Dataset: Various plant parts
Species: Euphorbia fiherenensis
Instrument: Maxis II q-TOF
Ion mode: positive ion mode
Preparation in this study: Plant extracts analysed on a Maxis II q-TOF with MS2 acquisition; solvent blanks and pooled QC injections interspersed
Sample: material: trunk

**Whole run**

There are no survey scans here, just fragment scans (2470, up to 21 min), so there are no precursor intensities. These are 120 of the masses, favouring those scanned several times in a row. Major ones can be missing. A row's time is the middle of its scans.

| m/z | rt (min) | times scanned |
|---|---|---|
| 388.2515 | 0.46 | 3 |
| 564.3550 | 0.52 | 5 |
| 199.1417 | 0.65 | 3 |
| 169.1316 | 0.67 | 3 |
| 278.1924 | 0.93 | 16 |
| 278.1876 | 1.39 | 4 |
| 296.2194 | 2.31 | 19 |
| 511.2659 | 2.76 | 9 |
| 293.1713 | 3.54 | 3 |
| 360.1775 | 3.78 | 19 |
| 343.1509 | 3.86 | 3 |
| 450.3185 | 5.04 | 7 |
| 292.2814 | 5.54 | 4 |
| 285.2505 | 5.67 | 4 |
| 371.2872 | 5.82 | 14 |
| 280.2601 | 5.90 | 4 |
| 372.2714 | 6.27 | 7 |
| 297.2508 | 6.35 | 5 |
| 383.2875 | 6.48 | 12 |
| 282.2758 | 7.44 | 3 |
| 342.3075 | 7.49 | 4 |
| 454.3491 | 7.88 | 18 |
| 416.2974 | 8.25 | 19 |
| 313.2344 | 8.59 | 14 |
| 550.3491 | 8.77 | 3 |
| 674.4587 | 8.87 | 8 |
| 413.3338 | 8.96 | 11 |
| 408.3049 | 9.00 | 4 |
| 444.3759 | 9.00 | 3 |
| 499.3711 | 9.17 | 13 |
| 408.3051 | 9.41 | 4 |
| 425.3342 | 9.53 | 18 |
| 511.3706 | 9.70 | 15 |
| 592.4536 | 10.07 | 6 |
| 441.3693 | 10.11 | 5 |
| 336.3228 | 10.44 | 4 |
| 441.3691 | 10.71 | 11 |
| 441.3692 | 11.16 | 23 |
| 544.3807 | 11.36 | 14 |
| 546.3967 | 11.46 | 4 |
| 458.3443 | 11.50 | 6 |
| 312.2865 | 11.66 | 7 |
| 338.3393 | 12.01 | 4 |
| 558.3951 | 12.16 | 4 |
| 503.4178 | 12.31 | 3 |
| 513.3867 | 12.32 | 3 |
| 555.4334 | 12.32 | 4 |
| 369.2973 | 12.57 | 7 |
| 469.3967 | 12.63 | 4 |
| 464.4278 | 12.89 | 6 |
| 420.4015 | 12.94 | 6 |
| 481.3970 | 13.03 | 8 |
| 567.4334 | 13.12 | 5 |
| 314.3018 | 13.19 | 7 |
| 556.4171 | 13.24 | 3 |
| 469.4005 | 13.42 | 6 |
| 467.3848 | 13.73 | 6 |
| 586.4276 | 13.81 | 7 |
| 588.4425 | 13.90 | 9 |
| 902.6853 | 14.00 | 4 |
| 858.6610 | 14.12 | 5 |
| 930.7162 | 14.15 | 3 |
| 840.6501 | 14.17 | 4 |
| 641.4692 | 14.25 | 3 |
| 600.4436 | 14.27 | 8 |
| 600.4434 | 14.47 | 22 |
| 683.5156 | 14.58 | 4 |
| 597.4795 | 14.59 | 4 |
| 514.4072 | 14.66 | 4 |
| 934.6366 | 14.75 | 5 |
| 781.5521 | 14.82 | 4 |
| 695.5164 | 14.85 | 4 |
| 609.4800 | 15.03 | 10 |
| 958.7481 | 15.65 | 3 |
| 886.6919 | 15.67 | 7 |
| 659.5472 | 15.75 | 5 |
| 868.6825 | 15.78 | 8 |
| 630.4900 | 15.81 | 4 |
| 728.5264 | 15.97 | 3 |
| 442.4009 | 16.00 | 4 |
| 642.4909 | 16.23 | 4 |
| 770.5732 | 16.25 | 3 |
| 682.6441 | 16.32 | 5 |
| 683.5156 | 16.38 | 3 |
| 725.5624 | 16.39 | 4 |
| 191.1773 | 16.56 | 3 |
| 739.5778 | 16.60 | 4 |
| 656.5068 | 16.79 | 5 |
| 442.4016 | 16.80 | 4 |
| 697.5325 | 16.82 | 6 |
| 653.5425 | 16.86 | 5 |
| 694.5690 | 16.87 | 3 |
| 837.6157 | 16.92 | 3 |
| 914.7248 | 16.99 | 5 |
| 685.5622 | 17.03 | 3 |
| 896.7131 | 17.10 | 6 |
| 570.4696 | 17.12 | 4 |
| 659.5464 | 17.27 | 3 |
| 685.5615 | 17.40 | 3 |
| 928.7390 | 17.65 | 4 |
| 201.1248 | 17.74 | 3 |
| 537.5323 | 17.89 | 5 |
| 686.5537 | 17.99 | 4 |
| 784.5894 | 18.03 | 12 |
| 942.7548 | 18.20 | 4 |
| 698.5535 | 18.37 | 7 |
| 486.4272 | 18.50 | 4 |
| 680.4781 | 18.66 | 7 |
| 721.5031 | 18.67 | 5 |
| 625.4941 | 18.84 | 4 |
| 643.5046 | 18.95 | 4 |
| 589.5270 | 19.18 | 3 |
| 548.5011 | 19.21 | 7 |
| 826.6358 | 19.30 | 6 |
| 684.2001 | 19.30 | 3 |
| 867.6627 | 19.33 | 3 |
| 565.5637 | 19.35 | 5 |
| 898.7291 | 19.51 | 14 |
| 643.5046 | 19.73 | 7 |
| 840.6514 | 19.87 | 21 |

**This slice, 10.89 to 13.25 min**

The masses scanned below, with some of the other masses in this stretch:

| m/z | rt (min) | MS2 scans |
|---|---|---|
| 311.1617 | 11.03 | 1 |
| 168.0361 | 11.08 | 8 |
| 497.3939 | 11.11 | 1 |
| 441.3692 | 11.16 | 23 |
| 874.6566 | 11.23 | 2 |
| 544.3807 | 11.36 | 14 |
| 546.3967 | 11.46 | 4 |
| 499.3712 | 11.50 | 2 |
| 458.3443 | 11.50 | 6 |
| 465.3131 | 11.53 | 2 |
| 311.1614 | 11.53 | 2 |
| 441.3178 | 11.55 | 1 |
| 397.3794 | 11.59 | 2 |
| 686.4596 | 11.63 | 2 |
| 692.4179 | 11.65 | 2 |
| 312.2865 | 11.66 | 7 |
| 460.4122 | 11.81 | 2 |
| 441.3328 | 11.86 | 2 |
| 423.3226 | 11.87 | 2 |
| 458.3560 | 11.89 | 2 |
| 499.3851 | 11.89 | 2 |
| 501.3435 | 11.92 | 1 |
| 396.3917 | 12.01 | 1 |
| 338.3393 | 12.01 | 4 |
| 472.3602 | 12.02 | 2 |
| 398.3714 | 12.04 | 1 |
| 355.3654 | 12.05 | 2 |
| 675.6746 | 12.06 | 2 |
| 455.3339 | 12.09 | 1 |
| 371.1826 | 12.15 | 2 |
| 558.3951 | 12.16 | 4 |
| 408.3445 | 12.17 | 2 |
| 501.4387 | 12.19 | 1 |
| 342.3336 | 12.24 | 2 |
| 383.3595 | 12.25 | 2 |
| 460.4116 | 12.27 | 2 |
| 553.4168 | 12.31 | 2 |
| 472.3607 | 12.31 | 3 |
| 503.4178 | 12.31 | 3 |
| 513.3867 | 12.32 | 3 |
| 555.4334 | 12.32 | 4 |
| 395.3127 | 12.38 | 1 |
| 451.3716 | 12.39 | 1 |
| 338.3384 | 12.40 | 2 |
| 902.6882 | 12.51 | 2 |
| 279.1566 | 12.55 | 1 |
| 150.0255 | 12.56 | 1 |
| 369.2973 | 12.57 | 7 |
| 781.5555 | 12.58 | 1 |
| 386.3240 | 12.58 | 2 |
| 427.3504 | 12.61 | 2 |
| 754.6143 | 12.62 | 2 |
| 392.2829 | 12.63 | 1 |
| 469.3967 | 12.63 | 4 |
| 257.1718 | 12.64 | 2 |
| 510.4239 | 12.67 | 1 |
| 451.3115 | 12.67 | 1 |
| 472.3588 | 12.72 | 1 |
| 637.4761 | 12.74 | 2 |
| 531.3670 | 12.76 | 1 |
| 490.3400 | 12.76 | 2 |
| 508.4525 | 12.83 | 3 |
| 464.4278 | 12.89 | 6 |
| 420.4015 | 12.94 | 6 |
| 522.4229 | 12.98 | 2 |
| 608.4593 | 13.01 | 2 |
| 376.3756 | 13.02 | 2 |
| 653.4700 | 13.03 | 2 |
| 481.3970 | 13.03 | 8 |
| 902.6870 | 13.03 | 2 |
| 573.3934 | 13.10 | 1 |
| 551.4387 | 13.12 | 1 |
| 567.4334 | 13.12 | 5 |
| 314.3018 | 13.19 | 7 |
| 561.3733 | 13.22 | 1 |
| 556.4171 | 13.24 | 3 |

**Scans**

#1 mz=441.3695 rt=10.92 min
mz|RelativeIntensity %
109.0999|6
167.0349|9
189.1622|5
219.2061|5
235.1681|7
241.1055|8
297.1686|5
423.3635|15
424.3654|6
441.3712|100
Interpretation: C30H49O2+; most likely C30H48O2 as [M+H]+. No structure assigned. Likely class: Prenol lipids. This scan alone may not settle the call.
Peak assignments:
  109.0999 C8H13+
  189.1622 C14H21+
  235.1681 C15H23O2+
  423.3635 C30H47O+ loss of H2O
  441.3712 C30H49O2+ (precursor)

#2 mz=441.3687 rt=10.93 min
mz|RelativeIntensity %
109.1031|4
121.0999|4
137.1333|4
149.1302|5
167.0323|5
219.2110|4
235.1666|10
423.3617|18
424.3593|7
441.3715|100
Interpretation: Ion formula probably C30H49O2+.
Peak assignments:
  121.0999 C9H13+
  137.1333 C10H17+
  219.2110 C16H27+
  235.1666 C15H23O2+
  423.3617 C30H47O+ loss of H2O
  441.3715 C30H49O2+ (precursor)
Possible structures for C30H52O4 [M+H-2H2O]+ (probability):
  0.10 Protopanaxatriol, CC(C)=CCCC(C)(O)C1CCC2(C)C1C(O)CC1C3(C)CCC(O)C(C)(C)C3C(O)CC12C
  0.90 something else

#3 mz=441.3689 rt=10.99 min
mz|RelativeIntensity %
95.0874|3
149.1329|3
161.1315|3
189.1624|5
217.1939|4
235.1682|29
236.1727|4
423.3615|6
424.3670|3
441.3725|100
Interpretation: C30H49O2+; most likely C30H48O2 as [M+H]+. No structure assigned. Likely class: Prenol lipids. This scan alone may not settle the call.
Peak assignments:
  149.1329 C11H17+
  161.1315 C12H17+
  189.1624 C14H21+
  217.1939 C16H25+
  235.1682 C15H23O2+
  423.3615 C30H47O+ loss of H2O
  441.3725 C30H49O2+ (precursor)

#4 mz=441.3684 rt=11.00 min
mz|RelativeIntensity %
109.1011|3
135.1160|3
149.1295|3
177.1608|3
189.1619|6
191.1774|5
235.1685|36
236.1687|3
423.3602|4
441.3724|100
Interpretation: C30H49O2+; most likely C30H48O2 as [M+H]+. No structure assigned. Likely class: Prenol lipids. This scan alone may not settle the call.
Peak assignments:
  109.1011 C8H13+
  135.1160 C10H15+
  189.1619 C14H21+
  191.1774 C14H23+
  235.1685 C15H23O2+
  423.3602 C30H47O+ loss of H2O
  441.3724 C30H49O2+ (precursor)

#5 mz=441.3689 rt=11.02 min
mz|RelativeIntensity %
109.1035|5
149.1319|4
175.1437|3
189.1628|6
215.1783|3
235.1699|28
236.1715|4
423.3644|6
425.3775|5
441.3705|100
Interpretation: C30H49O2+; most likely C30H48O2 as [M+H]+. No structure assigned. Likely class: Prenol lipids. This scan alone may not settle the call.
Peak assignments:
  149.1319 C11H17+
  189.1628 C14H21+
  215.1783 C16H23+
  235.1699 C15H23O2+
  423.3644 C30H47O+ loss of H2O
  441.3705 C30H49O2+ (precursor)

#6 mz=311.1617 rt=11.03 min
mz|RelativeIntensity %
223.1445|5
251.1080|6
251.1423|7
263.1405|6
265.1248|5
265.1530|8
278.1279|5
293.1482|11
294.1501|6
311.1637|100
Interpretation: Ion formula probably C20H23O3+. This scan alone may not settle the call.

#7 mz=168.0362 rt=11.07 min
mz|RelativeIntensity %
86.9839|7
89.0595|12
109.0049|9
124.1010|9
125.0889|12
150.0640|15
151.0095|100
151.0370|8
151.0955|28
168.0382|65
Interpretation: Precursor loses NH3 to 151.0095. Formula candidates: C4H7N3NaO3+ 0.19. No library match.

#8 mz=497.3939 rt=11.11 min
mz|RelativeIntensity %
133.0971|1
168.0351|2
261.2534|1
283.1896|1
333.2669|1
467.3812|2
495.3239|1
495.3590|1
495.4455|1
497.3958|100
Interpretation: Ion formula probably C31H54NaO3+. This ion alone may not settle the call.

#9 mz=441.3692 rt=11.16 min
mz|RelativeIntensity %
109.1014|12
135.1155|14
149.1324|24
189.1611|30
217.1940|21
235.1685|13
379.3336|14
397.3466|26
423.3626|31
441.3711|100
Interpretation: C30H49O2+; most likely C30H48O2 as [M+H]+. No structure assigned.
Peak assignments:
  109.1014 C8H13+
  135.1155 C10H15+
  149.1324 C11H17+
  217.1940 C16H25+
  235.1685 C15H23O2+
  379.3336 C28H43+ loss of C2H6O2
  397.3466 C28H45O+ loss of C2H4O
  423.3626 C30H47O+ loss of H2O
  441.3711 C30H49O2+ (precursor)

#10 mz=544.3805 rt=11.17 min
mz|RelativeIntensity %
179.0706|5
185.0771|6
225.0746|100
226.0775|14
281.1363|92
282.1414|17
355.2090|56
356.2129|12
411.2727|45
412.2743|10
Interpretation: Ion formula probably C29H54NO8+.
Peak assignments:
  179.0706 C10H11O3+
  225.0746 C11H13O5+
  281.1363 C15H21O5+
  355.2090 C19H31O6+
  411.2727 C23H39O6+

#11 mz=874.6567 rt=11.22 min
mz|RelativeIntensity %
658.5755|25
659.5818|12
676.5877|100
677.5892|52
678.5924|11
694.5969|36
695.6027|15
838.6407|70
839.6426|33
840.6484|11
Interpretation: Precursor loses 2 H2O to 838.6407, C6H12O6 to 694.5969. No formula scored well. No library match.

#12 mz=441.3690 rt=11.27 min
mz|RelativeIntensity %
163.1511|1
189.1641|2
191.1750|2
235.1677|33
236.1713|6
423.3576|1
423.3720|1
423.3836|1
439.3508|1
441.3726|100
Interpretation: Composition C30H49O2+; not identified further. This scan alone may not settle the call.
Peak assignments:
  189.1641 C14H21+
  235.1677 C15H23O2+
  441.3726 C30H49O2+ (precursor)

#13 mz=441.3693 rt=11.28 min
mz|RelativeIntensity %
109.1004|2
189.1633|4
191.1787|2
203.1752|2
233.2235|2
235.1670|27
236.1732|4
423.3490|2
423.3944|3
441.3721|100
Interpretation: Composition C30H49O2+; not identified further. This scan alone may not settle the call.
Peak assignments:
  109.1004 C8H13+
  189.1633 C14H21+
  191.1787 C14H23+
  233.2235 C17H29+
  235.1670 C15H23O2+
  441.3721 C30H49O2+ (precursor)
Possible structures for C30H52O4 [M+H-2H2O]+ (probability):
  0.26 Protopanaxatriol, CC(C)=CCCC(C)(O)C1CCC2(C)C1C(O)CC1C3(C)CCC(O)C(C)(C)C3C(O)CC12C
  0.74 something else

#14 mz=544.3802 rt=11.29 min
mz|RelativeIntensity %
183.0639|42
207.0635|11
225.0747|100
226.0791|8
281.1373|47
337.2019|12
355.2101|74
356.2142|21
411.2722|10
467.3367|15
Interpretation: Ion formula probably C29H54NO8+.
Peak assignments:
  183.0639 C9H11O4+
  207.0635 C11H11O4+
  225.0747 C11H13O5+
  281.1373 C15H21O5+
  355.2101 C19H31O6+
  411.2722 C23H39O6+
  467.3367 C27H47O6+ loss of C2H7NO2

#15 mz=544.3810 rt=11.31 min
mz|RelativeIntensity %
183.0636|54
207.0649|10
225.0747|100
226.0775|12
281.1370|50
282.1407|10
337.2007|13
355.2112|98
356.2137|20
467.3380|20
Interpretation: Ion formula probably C29H54NO8+.
Peak assignments:
  183.0636 C9H11O4+
  207.0649 C11H11O4+
  225.0747 C11H13O5+
  281.1370 C15H21O5+
  355.2112 C19H31O6+
  467.3380 C27H47O6+ loss of C2H7NO2

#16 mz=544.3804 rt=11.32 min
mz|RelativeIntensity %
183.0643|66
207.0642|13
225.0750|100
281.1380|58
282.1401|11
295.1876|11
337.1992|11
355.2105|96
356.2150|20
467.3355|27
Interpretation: Ion formula probably C29H54NO8+.
Peak assignments:
  183.0643 C9H11O4+
  207.0642 C11H11O4+
  225.0750 C11H13O5+
  281.1380 C15H21O5+
  295.1876 C17H27O4+
  355.2105 C19H31O6+
  467.3355 C27H47O6+ loss of C2H7NO2

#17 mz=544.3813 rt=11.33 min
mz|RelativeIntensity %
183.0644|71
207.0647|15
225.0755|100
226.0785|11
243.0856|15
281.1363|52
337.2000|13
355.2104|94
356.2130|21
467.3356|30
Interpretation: Ion formula probably C29H54NO8+.
Peak assignments:
  183.0644 C9H11O4+
  207.0647 C11H11O4+
  225.0755 C11H13O5+
  243.0856 C11H15O6+
  281.1363 C15H21O5+
  355.2104 C19H31O6+
  467.3356 C27H47O6+ loss of C2H7NO2

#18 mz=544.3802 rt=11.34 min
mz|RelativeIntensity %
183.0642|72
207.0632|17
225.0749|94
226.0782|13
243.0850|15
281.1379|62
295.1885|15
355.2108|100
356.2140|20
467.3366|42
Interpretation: Ion formula probably C29H54NO8+.
Peak assignments:
  183.0642 C9H11O4+
  207.0632 C11H11O4+
  225.0749 C11H13O5+
  243.0850 C11H15O6+
  281.1379 C15H21O5+
  295.1885 C17H27O4+
  355.2108 C19H31O6+
  467.3366 C27H47O6+ loss of C2H7NO2

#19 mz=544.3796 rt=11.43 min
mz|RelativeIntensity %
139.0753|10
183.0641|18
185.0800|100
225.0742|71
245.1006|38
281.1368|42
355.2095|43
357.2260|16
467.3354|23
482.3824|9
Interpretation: Formula candidates: C29H55NO6P+ 0.09. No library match.

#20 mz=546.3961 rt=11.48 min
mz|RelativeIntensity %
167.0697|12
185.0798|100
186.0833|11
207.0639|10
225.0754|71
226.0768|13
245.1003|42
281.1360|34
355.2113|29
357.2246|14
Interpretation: C29H56NO8+; most likely C29H52O8 as [M+NH4]+. No structure assigned.
Peak assignments:
  167.0697 C9H11O3+
  185.0798 C9H13O4+
  207.0639 C11H11O4+
  225.0754 C11H13O5+
  245.1003 C11H17O6+
  281.1360 C15H21O5+
  357.2246 C19H33O6+

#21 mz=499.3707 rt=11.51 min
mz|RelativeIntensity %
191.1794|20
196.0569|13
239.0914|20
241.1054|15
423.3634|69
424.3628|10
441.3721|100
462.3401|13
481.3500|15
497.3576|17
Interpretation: Ion formula probably C30H52NaO4+. This ion alone may not settle the call.
Peak assignments:
  191.1794 C14H23+

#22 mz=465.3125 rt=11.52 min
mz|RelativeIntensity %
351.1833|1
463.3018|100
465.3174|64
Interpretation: Ion formula probably C29H46KO2+. This ion alone may not settle the call.

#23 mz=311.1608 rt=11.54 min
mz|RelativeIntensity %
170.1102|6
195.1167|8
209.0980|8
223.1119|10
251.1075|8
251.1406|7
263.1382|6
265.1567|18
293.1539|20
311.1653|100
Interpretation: Ion formula probably C20H23O3+. This scan alone may not settle the call.
Peak assignments:
  195.1167 C15H15+
  209.0980 C15H13O+
  223.1119 C16H15O+ loss of C4H8O2
  251.1075 C17H15O2+ loss of C3H8O
  251.1406 C18H19O+ loss of C2H4O2
  265.1567 C19H21O+ loss of CH2O2
  293.1539 C20H21O2+ loss of H2O
  311.1653 C20H23O3+ (precursor)

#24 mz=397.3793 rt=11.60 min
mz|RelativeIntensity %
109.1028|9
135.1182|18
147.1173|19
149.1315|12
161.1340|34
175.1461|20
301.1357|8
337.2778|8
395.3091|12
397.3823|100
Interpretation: Ion formula probably C29H49+. This scan alone may not settle the call.

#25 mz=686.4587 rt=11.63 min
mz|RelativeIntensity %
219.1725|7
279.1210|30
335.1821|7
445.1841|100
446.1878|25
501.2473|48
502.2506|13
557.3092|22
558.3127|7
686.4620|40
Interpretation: Ion formula probably C40H64NO8+.
Peak assignments:
  219.1725 C15H23O+
  279.1210 C15H19O5+
  445.1841 C24H29O8+
  501.2473 C28H37O8+
  557.3092 C32H45O8+
  686.4620 C40H64NO8+ (precursor)
Possible structures for C40H60O8 [M+NH4]+ (probability):
  0.20 CC(C)(C)c1cc(CCC(=O)OCC2(COC(=O)CCc3cc(C(C)(C)C)c(O)c(C(C)(C)C)c3)COCOC2)cc(C(C)(C)C)c1O (in silico)
  0.80 something else

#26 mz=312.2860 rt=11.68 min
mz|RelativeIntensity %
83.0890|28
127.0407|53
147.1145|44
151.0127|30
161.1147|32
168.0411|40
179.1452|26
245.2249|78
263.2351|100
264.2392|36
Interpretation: Ion formula probably C19H38NO2+. This scan alone may not settle the call. Some main peaks are unassigned, so the spectrum may be mixed.

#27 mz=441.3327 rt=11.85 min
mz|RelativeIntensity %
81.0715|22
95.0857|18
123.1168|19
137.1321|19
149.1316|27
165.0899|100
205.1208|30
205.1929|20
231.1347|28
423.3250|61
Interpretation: Tentatively Vatiquinone, CC(C)=CCCC(C)=CCCC(C)=CCCC(C)(O)CCC1=C(C)C(=O)C(C)=C(C)C1=O or a related isomer (C29H44O3, [M+H]+). Likely class: Prenol lipids.
Peak assignments:
  81.0715 C6H9+
  95.0857 C7H11+
  123.1168 C9H15+
  137.1321 C10H17+
  149.1316 C11H17+
  165.0899 C10H13O2+
  205.1208 C13H17O2+
  205.1929 C15H25+
  423.3250 C29H43O2+ loss of H2O
Possible structures for C29H44O3 [M+H]+ (probability):
  0.33 Vatiquinone, CC(C)=CCCC(C)=CCCC(C)=CCCC(C)(O)CCC1=C(C)C(=O)C(C)=C(C)C1=O
  0.05 CC(C)=CCCC(C)=CCCC(C)=CCCC1(C)CCc2c(CO)c(O)c(C)c(C)c2O1
  0.05 13'-hydroxy-alpha-tocotrienol, CC(=CCCC(C)=CCCC(C)=CCCC1(C)CCc2c(C)c(O)c(C)c(C)c2O1)CO
  0.03 CCC(C)=CCCC(C)=CCCC(C)=CCC(C)(O)CCC1=C(C)C(=O)C(C)=C(C)C1=O
  0.54 something else

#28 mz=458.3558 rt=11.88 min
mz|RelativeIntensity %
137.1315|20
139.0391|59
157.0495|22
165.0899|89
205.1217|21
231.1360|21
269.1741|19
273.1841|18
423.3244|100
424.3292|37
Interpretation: Appears at about the same time as scan 27, and the two masses fit one molecule, C29H44O3, as [M+H]+ there and [M+NH4]+ here. Going by this scan only: No formula scored well. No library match.

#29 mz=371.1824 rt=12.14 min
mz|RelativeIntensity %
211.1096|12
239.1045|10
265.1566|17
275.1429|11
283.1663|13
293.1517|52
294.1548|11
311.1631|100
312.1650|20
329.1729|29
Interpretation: Composition C22H27O5+; not identified further.
Peak assignments:
  211.1096 C15H15O+
  239.1045 C16H15O2+
  265.1566 C19H21O+
  275.1429 C20H19O+
  283.1663 C19H23O2+ loss of C3H4O3
  293.1517 C20H21O2+ loss of C2H6O3
  311.1631 C20H23O3+ loss of C2H4O2
  329.1729 C20H25O4+ loss of C2H2O

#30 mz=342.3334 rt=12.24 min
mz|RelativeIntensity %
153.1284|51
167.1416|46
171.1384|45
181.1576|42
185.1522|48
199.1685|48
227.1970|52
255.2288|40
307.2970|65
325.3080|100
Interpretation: Composition C21H44NO2+; not identified further.
Peak assignments:
  153.1284 C10H17O+
  167.1416 C11H19O+
  171.1384 C10H19O2+
  181.1576 C12H21O+
  185.1522 C11H21O2+
  199.1685 C12H23O2+
  255.2288 C16H31O2+ loss of C5H13N
  307.2970 C21H39O+ loss of H2O + NH3
  325.3080 C21H41O2+ loss of NH3

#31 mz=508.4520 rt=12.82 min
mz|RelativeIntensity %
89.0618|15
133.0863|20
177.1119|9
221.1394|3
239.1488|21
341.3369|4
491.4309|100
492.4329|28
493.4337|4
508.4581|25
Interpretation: C28H62NO6+; most likely C28H58O6 as [M+NH4]+. No structure assigned. Likely class: Organooxygen compounds.
Peak assignments:
  239.1488 C10H23O6+
  491.4309 C28H59O6+ loss of NH3
  508.4581 C28H62NO6+ (precursor)
Possible structures for C28H58O6 [M+NH4]+ (probability):
  0.44 2-[2-[2-[2-(2-octadecoxyethoxy)ethoxy]ethoxy]ethoxy]ethanol, CCCCCCCCCCCCCCCCCCOCCOCCOCCOCCOCCO
  0.56 something else

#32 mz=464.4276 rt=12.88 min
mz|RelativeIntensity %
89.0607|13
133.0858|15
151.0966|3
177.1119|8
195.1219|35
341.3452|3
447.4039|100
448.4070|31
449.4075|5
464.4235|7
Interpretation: Tentatively 2-[2-[2-(2-octadecoxyethoxy)ethoxy]ethoxy]ethanol, CCCCCCCCCCCCCCCCCCOCCOCCOCCOCCO or a related isomer (C26H54O5, [M+NH4]+).
Peak assignments:
  195.1219 C8H19O5+
  447.4039 C26H55O5+ loss of NH3
Possible structures for C26H54O5 [M+NH4]+ (probability):
  0.40 2-[2-[2-(2-octadecoxyethoxy)ethoxy]ethoxy]ethanol, CCCCCCCCCCCCCCCCCCOCCOCCOCCOCCO
  0.60 something else

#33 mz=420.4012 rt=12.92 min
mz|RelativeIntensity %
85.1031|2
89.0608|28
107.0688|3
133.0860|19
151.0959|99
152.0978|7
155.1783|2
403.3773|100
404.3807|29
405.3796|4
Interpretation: Tentatively 2-[2-(2-octadecoxyethoxy)ethoxy]ethanol, CCCCCCCCCCCCCCCCCCOCCOCCOCCO or a related isomer (C24H50O4, [M+NH4]+).
Peak assignments:
  151.0959 C6H15O4+
  403.3773 C24H51O4+ loss of NH3

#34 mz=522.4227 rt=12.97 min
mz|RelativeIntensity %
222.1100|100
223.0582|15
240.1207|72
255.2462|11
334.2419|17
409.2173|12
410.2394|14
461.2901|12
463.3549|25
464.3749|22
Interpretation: Ion formula probably C30H56N3O4+. This ion alone may not settle the call.
Peak assignments:
  222.1100 C12H16NO3+
  240.1207 C12H18NO4+
  463.3549 C27H47N2O4+ loss of C3H9N
  464.3749 C28H50NO4+ loss of C2H6N2

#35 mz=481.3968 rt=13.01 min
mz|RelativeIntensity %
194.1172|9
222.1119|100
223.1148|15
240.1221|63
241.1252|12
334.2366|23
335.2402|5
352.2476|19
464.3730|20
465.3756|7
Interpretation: C28H53N2O4+; most likely C28H49NO4 as [M+NH4]+. No structure assigned. Likely class: Fatty Acyls.
Peak assignments:
  194.1172 C11H16NO2+
  222.1119 C12H16NO3+
  240.1221 C12H18NO4+
  352.2476 C20H34NO4+
  464.3730 C28H50NO4+ loss of NH3

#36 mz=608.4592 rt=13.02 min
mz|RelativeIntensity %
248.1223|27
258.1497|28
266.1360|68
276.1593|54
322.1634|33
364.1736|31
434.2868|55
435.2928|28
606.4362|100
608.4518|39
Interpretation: Ion formula probably C34H62N3O6+. This ion alone may not settle the call.
Peak assignments:
  248.1223 C9H18N3O5+
  258.1497 C16H20NO2+
  276.1593 C16H22NO3+
  322.1634 C17H24NO5+
  434.2868 C25H40NO5+

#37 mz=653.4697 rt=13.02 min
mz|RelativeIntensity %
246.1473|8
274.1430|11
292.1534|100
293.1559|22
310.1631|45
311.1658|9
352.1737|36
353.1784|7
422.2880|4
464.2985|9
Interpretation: C36H65N2O8+; most likely C36H61NO8 as [M+NH4]+. No structure assigned.
Peak assignments:
  246.1473 C15H20NO2+
  274.1430 C16H20NO3+
  292.1534 C16H22NO4+
  310.1631 C16H24NO5+
  352.1737 C18H26NO6+
  422.2880 C24H40NO5+
  464.2985 C26H42NO6+

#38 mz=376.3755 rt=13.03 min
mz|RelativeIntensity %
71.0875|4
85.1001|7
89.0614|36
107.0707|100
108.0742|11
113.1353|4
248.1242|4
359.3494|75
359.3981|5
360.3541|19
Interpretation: C22H50NO3+; most likely C22H46O3 as [M+NH4]+. No structure assigned.
Peak assignments:
  85.1001 C6H13+
  107.0707 C4H11O3+
  359.3494 C22H47O3+ loss of NH3
Possible structures for C22H46O3 [M+NH4]+ (probability):
  0.43 2-(2-octadecoxyethoxy)ethanol, CCCCCCCCCCCCCCCCCCOCCOCCO
  0.03 2-[2-(16-methylheptadecoxy)ethoxy]ethanol, CC(C)CCCCCCCCCCCCCCCOCCOCCO
  0.54 something else

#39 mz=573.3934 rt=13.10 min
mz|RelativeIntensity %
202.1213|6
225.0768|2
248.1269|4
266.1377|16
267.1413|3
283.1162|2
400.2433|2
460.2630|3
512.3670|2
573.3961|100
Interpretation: Formula candidates: C31H57O9+ 0.08. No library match.

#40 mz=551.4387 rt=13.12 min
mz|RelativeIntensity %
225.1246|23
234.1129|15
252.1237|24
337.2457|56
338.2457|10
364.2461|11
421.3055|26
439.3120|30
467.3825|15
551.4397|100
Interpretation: Formula candidates: C32H59N2O5+ 0.11. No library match.

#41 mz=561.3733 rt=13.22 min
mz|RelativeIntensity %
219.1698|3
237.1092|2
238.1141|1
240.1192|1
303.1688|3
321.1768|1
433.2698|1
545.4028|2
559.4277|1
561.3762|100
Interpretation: C31H54NaO7+; most likely C31H54O7 as [M+Na]+. No structure assigned. This ion alone may not settle the call.
Peak assignments:
  219.1698 C13H24NaO+
  561.3762 C31H54NaO7+ (precursor)

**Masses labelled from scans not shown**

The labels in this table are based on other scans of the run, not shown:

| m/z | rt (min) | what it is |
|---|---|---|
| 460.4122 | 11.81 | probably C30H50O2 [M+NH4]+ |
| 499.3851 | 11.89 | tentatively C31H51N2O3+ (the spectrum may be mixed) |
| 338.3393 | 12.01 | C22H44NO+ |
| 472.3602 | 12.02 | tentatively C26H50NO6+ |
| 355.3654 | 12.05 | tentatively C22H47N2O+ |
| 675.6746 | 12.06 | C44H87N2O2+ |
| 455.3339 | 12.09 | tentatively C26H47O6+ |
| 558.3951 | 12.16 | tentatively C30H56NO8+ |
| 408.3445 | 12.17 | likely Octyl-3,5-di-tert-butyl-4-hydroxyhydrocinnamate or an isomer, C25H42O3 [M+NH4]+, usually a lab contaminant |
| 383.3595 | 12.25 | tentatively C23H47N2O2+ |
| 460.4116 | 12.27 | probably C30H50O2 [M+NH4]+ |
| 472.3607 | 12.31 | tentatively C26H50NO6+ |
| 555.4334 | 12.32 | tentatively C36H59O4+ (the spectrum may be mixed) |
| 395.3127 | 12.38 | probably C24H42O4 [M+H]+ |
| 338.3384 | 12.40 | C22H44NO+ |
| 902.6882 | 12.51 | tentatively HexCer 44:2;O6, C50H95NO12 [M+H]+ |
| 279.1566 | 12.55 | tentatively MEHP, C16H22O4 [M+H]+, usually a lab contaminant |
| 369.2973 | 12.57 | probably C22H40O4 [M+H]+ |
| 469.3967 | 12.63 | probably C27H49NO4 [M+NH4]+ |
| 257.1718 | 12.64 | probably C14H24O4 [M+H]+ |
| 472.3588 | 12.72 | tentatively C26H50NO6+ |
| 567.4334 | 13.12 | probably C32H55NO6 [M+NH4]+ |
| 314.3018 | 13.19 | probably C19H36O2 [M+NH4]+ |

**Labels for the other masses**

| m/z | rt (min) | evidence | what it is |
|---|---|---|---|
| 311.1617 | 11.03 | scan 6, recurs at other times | tentatively C20H23O3+ (perhaps background, or a peak's tail) |
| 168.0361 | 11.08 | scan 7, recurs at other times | not assigned (perhaps background, or a peak's tail) |
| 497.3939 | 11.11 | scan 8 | tentatively C31H54NaO3+ |
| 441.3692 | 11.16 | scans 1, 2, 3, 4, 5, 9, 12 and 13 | probably C30H48O2 [M+H]+ |
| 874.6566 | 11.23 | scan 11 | not assigned |
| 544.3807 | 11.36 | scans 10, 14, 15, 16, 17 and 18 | tentatively C29H54NO8+ |
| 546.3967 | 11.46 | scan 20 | probably C29H52O8 [M+NH4]+ |
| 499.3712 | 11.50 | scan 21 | tentatively C30H52NaO4+ |
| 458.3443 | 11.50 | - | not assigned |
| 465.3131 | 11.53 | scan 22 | tentatively C29H46KO2+ |
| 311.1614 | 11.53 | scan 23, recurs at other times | tentatively C20H23O3+ (perhaps background, or a peak's tail) |
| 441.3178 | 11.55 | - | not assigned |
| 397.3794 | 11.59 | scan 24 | tentatively C29H49+ |
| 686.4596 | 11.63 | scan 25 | tentatively C40H64NO8+ |
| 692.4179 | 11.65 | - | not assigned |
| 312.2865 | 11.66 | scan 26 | tentatively C19H38NO2+ (the spectrum may be mixed) |
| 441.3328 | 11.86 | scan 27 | tentatively Vatiquinone or an isomer, C29H44O3 [M+H]+ |
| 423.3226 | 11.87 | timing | probably [M+H-H2O]+ of the molecule that gives 441.3328 (tentatively Vatiquinone or an isomer) |
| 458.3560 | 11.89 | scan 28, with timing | probably [M+NH4]+ of the molecule that gives 441.3328 (tentatively Vatiquinone or an isomer) |
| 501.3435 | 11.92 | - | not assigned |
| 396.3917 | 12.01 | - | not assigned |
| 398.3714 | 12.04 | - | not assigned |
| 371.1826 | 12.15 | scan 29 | C22H27O5+ |
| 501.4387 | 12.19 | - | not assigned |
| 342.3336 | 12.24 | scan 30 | C21H44NO2+ |
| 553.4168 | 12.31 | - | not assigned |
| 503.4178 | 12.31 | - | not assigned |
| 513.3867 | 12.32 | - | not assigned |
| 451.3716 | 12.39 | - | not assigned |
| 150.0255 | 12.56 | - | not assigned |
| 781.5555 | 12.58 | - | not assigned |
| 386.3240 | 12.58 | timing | probably [M+NH4]+ of the molecule that gives 369.2973 (C22H40O4) |
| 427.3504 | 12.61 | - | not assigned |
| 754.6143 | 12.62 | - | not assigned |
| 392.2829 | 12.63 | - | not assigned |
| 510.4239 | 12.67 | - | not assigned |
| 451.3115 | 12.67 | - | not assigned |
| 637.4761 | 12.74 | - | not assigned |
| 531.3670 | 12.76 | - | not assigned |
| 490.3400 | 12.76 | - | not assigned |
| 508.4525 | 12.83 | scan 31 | probably C28H58O6 [M+NH4]+ |
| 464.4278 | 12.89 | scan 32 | tentatively 2-[2-[2-(2-octadecoxyethoxy)ethoxy]ethoxy]ethanol or an isomer, C26H54O5 [M+NH4]+, usually a lab contaminant |
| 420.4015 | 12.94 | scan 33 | tentatively 2-[2-(2-octadecoxyethoxy)ethoxy]ethanol or an isomer, C24H50O4 [M+NH4]+, usually a lab contaminant |
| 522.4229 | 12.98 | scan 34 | tentatively C30H56N3O4+ |
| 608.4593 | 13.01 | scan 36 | tentatively C34H62N3O6+ |
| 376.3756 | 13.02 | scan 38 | probably C22H46O3 [M+NH4]+ |
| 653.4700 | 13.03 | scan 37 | probably C36H61NO8 [M+NH4]+ |
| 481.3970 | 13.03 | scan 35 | probably C28H49NO4 [M+NH4]+ |
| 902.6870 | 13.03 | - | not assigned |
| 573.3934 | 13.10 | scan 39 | not assigned |
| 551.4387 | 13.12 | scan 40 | not assigned |
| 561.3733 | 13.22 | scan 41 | probably C31H54O7 [M+Na]+ |
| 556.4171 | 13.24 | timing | probably [M+NH4]+ of the molecule that gives 561.3733 (C31H54O7) |

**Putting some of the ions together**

- At 11.86 min, 3 masses probably come from one molecule, tentatively Vatiquinone or an isomer (C29H44O3): 441.3328 [M+H]+, 458.3560 [M+NH4]+ and 423.3226 [M+H-H2O]+.
- At 12.57 min, 2 masses probably come from one molecule, C22H40O4: 369.2973 [M+H]+ and 386.3240 [M+NH4]+.
- At 13.22 min, 2 masses probably come from one molecule, C31H54O7: 561.3733 [M+Na]+ and 556.4171 [M+NH4]+.